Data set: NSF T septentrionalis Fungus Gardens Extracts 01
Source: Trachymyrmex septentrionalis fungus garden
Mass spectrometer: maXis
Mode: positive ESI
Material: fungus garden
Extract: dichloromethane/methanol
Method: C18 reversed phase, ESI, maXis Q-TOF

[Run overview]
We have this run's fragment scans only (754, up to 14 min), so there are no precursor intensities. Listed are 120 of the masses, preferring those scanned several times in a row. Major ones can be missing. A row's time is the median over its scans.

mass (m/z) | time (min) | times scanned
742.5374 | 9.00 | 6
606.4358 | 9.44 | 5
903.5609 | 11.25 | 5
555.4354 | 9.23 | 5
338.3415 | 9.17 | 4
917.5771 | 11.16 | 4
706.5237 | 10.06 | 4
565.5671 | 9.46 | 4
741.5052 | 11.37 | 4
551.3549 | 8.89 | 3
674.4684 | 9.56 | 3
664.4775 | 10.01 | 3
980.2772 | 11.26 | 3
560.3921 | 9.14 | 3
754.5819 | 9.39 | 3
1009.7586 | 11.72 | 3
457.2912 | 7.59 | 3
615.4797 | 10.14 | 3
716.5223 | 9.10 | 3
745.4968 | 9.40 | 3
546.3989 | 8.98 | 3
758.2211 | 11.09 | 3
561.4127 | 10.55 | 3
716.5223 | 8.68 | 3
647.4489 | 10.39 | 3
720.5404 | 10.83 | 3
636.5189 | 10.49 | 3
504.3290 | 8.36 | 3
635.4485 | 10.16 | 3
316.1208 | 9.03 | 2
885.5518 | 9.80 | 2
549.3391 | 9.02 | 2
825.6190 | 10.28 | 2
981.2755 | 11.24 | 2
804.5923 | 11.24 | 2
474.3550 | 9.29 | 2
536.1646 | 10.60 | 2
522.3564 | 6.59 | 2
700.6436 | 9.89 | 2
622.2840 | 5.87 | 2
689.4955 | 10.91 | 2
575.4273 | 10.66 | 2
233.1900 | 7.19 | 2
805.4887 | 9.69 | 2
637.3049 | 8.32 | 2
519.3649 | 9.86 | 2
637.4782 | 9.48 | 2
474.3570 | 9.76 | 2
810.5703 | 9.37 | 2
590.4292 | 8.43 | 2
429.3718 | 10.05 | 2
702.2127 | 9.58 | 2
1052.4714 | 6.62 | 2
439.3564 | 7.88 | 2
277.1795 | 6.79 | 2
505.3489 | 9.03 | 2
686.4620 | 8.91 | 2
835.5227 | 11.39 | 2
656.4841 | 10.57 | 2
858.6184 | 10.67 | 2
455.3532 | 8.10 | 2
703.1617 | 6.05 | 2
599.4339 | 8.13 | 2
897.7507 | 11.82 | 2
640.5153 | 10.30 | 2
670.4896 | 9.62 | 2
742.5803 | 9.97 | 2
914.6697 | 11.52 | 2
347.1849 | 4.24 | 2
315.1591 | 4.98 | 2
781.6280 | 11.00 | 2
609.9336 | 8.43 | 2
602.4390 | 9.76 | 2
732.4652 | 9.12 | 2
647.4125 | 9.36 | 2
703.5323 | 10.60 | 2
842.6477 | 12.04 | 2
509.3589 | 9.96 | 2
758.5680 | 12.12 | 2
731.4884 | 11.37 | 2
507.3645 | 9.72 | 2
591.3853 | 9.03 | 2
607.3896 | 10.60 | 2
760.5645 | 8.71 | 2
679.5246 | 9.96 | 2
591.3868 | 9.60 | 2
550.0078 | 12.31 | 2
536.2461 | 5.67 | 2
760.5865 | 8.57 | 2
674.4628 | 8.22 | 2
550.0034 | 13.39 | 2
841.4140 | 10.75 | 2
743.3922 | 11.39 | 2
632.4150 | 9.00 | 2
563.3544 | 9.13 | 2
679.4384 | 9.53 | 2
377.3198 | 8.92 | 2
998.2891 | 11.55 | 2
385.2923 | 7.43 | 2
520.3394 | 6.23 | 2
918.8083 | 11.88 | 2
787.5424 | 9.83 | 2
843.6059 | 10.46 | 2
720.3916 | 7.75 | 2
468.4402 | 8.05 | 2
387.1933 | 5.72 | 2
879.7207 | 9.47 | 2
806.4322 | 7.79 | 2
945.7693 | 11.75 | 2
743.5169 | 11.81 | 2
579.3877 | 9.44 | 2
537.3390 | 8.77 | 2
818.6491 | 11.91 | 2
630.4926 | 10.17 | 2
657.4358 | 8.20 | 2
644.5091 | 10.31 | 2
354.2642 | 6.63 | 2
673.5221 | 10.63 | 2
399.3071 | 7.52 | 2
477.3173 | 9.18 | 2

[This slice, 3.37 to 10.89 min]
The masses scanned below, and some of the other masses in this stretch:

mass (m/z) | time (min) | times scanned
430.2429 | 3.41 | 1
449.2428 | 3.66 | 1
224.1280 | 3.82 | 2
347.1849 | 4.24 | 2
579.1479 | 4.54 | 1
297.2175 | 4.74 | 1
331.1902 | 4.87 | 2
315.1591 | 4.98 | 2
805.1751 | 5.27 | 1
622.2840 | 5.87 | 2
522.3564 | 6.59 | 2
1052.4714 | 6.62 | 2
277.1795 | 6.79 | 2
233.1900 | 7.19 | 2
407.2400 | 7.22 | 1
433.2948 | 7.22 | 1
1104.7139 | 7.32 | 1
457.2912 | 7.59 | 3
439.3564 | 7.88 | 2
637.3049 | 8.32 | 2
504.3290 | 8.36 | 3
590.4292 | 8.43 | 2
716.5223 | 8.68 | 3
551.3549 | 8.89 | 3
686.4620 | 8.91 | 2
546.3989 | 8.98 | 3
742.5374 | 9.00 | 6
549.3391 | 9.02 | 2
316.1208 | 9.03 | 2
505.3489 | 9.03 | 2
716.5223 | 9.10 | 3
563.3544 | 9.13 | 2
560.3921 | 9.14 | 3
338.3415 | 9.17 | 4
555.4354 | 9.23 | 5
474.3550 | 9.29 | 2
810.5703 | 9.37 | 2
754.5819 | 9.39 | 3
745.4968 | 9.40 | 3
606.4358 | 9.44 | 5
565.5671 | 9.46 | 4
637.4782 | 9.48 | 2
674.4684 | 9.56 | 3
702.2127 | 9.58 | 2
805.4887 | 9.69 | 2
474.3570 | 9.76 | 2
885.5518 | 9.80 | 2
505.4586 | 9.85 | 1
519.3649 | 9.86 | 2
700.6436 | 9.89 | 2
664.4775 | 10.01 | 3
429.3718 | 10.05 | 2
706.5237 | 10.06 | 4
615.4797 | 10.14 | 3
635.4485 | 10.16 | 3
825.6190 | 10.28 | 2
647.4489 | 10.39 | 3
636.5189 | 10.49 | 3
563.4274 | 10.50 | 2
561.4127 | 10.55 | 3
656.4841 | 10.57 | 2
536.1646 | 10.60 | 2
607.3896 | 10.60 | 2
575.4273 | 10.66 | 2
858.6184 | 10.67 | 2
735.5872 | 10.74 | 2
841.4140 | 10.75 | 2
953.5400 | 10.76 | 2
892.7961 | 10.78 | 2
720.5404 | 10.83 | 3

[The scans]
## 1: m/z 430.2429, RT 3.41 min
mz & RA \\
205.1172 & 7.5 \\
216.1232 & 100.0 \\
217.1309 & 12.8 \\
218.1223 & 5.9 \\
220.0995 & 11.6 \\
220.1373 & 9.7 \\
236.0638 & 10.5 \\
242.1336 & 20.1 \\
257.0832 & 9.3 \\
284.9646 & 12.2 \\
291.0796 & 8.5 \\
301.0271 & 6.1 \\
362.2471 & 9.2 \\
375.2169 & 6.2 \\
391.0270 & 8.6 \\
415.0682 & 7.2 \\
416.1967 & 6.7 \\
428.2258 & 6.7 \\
Tentative composition C21H36NO8+. A better scan would help confirm this.

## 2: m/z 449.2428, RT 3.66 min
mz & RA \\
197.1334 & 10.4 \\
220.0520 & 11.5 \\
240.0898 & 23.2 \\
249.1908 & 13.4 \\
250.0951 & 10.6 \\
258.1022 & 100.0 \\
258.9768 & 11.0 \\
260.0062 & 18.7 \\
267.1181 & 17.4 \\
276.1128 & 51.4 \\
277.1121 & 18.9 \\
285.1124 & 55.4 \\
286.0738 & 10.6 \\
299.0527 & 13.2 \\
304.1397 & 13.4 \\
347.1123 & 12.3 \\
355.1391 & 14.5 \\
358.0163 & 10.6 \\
Tentative composition C27H33N2O4+.

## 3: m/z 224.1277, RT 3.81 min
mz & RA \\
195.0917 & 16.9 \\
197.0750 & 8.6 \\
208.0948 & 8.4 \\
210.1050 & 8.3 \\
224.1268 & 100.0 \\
Ion formula C12H18NO3+; adduct and structure open. A better scan would help confirm this.

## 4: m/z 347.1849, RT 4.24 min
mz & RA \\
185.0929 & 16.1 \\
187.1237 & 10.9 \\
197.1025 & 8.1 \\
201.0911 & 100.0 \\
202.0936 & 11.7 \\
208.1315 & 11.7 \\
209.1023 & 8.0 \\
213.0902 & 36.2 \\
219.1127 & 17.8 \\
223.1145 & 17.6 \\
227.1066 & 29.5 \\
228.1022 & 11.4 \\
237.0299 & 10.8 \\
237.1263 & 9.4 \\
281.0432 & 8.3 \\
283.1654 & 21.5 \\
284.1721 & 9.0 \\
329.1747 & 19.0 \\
Neutral losses: H2O to 329.1747. Likely formula C20H26O5 ([M+H]+, ion C20H27O5+). Likely class: Prenol lipids.
Ranked candidates for C20H26O5 [M+H]+:
  16-hydroxycarnosol, CC(CO)c1cc2c(c(O)c1O)C13CCCC(C)(C)C1CC2OC3=O (0.10)
  not listed (0.90)

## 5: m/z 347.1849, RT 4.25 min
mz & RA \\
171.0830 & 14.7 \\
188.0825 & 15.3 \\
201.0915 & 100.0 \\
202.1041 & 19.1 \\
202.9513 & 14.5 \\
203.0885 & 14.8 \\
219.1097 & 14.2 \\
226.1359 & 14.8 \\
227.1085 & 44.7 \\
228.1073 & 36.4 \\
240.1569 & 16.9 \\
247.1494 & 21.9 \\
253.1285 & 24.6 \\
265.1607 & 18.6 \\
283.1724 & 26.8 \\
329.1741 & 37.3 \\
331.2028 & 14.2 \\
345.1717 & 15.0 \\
Neutral losses: H2O to 329.1741. Ion formula C20H27O5+; adduct and structure open.

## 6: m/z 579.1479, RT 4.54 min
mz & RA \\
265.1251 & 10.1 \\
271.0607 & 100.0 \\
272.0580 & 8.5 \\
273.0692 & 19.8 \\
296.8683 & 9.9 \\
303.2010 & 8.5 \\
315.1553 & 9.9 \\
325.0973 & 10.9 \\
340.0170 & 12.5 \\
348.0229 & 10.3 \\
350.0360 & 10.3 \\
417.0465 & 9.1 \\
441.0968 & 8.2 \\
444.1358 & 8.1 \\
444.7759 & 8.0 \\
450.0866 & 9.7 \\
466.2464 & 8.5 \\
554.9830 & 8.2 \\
Tentative composition C30H27O12+. Likely class: Flavonoids.

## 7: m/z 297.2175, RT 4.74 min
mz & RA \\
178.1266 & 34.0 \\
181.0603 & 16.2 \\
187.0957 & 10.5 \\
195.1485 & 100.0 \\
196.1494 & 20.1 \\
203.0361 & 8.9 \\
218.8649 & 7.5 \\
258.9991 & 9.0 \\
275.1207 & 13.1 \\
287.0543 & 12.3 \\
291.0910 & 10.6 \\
Tentative composition C16H29N2O3+. A better scan would help confirm this. Much of the strong signal is not assigned to this ion.

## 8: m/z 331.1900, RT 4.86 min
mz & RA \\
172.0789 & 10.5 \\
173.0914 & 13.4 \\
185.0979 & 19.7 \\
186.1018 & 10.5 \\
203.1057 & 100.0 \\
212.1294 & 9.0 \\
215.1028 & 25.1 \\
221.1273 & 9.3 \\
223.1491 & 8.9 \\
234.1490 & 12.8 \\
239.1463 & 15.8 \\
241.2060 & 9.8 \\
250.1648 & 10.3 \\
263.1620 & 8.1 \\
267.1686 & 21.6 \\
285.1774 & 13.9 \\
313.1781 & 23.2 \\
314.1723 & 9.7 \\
Likely formula C20H26O4 ([M+H]+, ion C20H27O4+).

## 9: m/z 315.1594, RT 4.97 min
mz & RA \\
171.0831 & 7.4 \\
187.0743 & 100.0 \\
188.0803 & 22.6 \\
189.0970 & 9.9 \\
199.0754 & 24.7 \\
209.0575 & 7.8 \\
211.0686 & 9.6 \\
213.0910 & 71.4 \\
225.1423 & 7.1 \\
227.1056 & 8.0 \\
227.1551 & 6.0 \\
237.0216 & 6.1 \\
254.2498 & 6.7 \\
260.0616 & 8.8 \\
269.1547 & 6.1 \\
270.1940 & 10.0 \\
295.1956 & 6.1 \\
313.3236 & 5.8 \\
Tentatively CC(=O)c1ccc2c(c1)C(=O)CC1C(C)(C(=O)O)CCCC21C (C19H22O4, [M+H]+). Likely class: Prenol lipids.
Ranked candidates for C19H22O4 [M+H]+:
  CC(=O)c1ccc2c(c1)C(=O)CC1C(C)(C(=O)O)CCCC21C (0.54)
  not listed (0.46)

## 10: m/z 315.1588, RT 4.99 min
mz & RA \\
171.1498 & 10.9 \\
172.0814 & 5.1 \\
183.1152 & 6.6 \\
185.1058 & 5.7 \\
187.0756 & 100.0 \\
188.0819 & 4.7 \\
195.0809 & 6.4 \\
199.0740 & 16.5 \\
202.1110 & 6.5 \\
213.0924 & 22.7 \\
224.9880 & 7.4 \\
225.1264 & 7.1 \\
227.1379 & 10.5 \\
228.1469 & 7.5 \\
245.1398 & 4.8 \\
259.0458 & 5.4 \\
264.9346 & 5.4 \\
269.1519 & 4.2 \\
Likely formula C19H22O4 ([M+H]+, ion C19H23O4+). A better scan would help confirm this.

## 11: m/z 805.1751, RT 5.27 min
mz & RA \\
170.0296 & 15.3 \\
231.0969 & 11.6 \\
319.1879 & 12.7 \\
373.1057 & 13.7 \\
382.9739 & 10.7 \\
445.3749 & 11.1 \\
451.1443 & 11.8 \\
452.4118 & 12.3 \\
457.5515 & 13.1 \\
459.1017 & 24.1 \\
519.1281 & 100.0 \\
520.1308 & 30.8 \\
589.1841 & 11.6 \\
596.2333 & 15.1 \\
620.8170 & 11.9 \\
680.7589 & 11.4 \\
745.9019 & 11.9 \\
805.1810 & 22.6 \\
Tentative composition C41H34NaO16+. A better scan would help confirm this.

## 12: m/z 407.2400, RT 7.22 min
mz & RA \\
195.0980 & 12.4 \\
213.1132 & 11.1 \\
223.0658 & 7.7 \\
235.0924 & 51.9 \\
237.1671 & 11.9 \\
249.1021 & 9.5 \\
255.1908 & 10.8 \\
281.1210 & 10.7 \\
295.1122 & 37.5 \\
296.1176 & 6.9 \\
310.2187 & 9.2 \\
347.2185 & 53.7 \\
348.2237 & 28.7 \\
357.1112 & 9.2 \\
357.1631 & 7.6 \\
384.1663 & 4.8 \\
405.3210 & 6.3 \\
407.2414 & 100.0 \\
Neutral losses: C2H4O2 to 347.2185. Tentative composition C21H36NaO6+. A better scan would help confirm this.

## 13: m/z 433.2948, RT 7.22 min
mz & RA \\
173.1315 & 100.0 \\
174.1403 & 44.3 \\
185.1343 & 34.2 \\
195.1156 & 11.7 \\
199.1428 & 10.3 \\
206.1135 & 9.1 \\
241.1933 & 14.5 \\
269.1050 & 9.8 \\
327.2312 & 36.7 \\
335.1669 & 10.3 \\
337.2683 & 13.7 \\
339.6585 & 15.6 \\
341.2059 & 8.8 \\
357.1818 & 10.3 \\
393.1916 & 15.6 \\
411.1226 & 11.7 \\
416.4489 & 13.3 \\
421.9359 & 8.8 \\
Tentative composition C26H41O5+.
Ranked candidates:
  CCC(C)(C)C(=O)OC1CC(C)C=C2C=CC(C)C(CCC3CC(O)C(C)C(=O)O3)C21 as [M+H]+ (0.16)
  CCC(C)(C)C(=O)OC1CC(C)C=C2C=CC(C)C(CCC(O)CC(O)CC(=O)OC)C21 as [M+H-H2O]+ (0.14)
  CCOC1CC(=O)OC(CCC2C(C)C=CC3=CC(C)CC(OC(=O)C(C)CC)C32)C1 as [M+H]+ (0.04)
  not listed (0.66)

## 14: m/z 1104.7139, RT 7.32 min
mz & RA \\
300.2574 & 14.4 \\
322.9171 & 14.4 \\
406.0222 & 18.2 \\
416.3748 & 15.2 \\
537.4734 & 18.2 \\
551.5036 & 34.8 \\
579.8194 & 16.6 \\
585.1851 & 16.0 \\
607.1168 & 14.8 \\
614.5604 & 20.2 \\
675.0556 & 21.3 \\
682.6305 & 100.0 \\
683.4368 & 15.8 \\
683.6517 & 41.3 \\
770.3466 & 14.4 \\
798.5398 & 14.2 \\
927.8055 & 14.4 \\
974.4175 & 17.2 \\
Tentative composition C54H107NO19P+. A better scan would help confirm this.

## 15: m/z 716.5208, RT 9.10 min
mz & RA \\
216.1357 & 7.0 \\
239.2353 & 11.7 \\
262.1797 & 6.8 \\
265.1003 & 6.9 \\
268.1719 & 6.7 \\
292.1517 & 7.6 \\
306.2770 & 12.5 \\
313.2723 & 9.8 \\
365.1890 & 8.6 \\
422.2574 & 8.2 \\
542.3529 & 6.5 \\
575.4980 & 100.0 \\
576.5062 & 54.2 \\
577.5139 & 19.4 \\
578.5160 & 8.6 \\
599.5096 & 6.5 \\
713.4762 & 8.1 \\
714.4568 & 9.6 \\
Ion formula C39H75NO8P+; adduct and structure open.

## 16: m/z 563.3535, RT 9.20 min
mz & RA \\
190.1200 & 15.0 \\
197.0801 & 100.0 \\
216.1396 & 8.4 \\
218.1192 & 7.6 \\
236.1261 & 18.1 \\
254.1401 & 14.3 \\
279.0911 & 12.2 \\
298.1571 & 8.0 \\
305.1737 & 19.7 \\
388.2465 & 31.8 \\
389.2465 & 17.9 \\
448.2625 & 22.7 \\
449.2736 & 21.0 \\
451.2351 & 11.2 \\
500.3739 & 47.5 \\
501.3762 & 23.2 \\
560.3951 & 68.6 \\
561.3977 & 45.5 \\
Tentative composition C30H52NaO8+. A better scan would help confirm this.

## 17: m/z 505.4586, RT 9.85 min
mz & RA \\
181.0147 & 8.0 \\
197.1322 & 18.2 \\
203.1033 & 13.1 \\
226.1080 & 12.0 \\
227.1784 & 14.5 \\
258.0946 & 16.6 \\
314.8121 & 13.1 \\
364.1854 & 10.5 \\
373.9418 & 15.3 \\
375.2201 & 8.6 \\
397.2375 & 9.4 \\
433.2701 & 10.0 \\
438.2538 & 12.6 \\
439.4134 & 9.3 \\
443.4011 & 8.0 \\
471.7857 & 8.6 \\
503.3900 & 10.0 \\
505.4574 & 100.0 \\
Tentative composition C31H62NaO3+. Another ion of the same compound would help confirm this.

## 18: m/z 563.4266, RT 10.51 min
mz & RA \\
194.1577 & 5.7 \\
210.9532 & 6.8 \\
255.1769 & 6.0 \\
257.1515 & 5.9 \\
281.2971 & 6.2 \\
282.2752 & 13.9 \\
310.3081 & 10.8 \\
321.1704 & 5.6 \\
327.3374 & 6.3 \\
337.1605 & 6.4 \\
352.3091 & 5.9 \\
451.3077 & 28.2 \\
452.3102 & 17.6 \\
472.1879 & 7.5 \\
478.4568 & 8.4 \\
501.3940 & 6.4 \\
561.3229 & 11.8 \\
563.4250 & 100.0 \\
Tentative composition C32H60NaO6+.

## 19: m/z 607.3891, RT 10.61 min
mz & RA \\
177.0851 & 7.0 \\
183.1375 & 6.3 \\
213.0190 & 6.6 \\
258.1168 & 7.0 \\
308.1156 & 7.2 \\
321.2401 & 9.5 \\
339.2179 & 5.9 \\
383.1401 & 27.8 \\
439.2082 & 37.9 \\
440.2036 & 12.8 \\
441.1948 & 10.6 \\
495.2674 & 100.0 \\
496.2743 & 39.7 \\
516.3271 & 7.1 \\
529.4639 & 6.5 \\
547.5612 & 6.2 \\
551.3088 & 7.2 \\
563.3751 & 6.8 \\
Tentative composition C38H56O4P+. A better scan would help confirm this.

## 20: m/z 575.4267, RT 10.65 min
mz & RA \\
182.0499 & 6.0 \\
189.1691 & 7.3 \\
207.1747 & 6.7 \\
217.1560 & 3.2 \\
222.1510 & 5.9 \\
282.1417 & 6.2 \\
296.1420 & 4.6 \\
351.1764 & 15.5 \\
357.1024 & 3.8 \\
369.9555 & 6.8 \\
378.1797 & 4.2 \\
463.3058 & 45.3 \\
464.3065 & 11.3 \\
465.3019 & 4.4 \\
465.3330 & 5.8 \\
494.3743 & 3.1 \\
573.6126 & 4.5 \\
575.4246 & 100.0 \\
Tentative composition C33H60NaO6+. A better scan would help confirm this.

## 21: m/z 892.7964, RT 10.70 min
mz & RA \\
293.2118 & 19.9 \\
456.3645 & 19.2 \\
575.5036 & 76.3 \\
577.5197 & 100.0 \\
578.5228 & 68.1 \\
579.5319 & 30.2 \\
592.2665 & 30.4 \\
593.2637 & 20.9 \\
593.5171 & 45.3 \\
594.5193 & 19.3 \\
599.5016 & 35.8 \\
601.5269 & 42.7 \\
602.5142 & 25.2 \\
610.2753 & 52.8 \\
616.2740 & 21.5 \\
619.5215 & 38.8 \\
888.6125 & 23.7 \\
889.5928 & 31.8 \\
Tentative composition C55H106NO7+.

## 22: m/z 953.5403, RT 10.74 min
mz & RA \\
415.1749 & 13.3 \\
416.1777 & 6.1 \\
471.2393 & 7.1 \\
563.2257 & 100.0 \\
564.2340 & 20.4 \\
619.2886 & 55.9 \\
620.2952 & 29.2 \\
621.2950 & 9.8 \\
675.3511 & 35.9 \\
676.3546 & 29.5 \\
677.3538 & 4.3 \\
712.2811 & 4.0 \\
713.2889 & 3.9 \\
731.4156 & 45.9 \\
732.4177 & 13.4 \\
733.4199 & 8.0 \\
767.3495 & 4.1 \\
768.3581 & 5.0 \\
Tentative composition C56H74N4NaO8+. Another ion of the same compound would help confirm this.

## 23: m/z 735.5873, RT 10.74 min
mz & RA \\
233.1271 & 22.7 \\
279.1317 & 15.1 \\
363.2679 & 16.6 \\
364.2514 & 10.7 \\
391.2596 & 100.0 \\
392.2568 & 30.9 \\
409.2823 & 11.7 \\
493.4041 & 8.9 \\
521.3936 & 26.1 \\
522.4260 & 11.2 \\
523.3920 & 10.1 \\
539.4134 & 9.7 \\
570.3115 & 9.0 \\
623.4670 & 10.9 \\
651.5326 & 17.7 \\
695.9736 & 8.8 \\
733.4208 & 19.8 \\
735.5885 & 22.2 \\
Candidate ion formulas, none certain: C43H79N2O7+ 0.35.

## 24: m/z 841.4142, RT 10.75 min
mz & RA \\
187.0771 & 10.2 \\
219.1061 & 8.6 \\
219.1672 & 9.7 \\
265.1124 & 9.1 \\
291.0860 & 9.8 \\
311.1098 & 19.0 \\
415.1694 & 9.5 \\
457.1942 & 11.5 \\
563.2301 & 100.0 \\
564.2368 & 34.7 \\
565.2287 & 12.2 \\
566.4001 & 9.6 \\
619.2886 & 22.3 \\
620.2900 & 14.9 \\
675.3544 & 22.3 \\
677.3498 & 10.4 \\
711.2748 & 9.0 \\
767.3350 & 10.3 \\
Tentative composition C49H61O12+. A better scan would help confirm this.

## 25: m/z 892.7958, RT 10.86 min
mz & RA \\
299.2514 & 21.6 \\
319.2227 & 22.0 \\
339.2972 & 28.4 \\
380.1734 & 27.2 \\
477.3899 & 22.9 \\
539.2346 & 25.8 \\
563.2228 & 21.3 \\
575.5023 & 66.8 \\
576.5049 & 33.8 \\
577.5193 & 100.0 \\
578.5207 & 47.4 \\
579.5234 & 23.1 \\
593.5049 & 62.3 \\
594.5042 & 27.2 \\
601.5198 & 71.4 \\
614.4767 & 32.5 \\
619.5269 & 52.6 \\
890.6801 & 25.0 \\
Tentative composition C55H106NO7+.

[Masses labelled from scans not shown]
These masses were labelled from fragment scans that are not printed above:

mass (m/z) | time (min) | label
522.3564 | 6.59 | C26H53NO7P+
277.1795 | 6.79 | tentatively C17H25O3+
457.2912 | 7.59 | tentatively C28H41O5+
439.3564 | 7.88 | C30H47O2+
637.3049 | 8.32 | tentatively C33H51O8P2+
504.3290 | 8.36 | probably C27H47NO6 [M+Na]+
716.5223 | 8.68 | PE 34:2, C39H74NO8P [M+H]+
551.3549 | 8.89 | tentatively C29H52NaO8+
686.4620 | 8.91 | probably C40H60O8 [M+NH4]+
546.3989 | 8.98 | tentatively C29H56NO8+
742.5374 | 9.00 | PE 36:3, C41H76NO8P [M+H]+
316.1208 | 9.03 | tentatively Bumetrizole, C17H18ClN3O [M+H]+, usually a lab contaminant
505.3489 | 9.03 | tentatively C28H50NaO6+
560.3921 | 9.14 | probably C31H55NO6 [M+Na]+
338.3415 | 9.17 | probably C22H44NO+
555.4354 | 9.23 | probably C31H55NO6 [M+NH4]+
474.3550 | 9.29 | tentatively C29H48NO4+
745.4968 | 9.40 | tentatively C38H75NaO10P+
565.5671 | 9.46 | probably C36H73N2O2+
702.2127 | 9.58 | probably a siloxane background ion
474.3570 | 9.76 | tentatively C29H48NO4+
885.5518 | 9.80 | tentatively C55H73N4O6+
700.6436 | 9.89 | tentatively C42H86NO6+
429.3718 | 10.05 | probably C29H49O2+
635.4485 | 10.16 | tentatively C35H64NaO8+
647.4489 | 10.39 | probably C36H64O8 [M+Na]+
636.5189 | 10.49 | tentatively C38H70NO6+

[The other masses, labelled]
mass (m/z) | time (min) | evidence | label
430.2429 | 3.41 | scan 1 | tentatively C21H36NO8+
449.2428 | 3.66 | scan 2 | tentatively C27H33N2O4+
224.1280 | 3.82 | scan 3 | probably C12H18NO3+
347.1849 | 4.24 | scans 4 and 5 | probably C20H26O5 [M+H]+
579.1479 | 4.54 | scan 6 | tentatively C30H27O12+
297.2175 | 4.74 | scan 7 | tentatively C16H29N2O3+ (the spectrum may be mixed)
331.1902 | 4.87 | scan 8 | probably C20H26O4 [M+H]+
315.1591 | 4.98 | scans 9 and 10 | tentatively CC(=O)c1ccc2c(c1)C(=O)CC1C(C)(C(=O)O)CCCC21C, C19H22O4 [M+H]+
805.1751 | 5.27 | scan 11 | tentatively C41H34NaO16+
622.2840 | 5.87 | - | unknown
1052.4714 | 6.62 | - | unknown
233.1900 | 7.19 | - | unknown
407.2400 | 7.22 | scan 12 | tentatively C21H36NaO6+
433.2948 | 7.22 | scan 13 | tentatively C26H41O5+
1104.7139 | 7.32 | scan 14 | tentatively C54H107NO19P+
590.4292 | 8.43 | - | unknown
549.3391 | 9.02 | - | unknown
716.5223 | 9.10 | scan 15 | probably C39H75NO8P+
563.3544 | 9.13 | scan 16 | tentatively C30H52NaO8+
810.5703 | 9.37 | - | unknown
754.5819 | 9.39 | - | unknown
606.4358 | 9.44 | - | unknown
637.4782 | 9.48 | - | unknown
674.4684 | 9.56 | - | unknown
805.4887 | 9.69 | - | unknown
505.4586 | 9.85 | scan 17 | tentatively C31H62NaO3+
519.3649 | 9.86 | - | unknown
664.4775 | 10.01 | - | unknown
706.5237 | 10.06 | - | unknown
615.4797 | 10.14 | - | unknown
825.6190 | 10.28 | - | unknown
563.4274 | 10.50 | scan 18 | tentatively C32H60NaO6+
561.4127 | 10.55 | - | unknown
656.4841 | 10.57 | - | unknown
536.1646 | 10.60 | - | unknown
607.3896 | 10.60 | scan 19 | tentatively C38H56O4P+
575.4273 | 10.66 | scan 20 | tentatively C33H60NaO6+
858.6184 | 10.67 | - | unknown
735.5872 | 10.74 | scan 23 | unknown
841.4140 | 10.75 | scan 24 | tentatively C49H61O12+
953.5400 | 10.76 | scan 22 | tentatively C56H74N4NaO8+
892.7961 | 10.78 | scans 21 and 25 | tentatively C55H106NO7+
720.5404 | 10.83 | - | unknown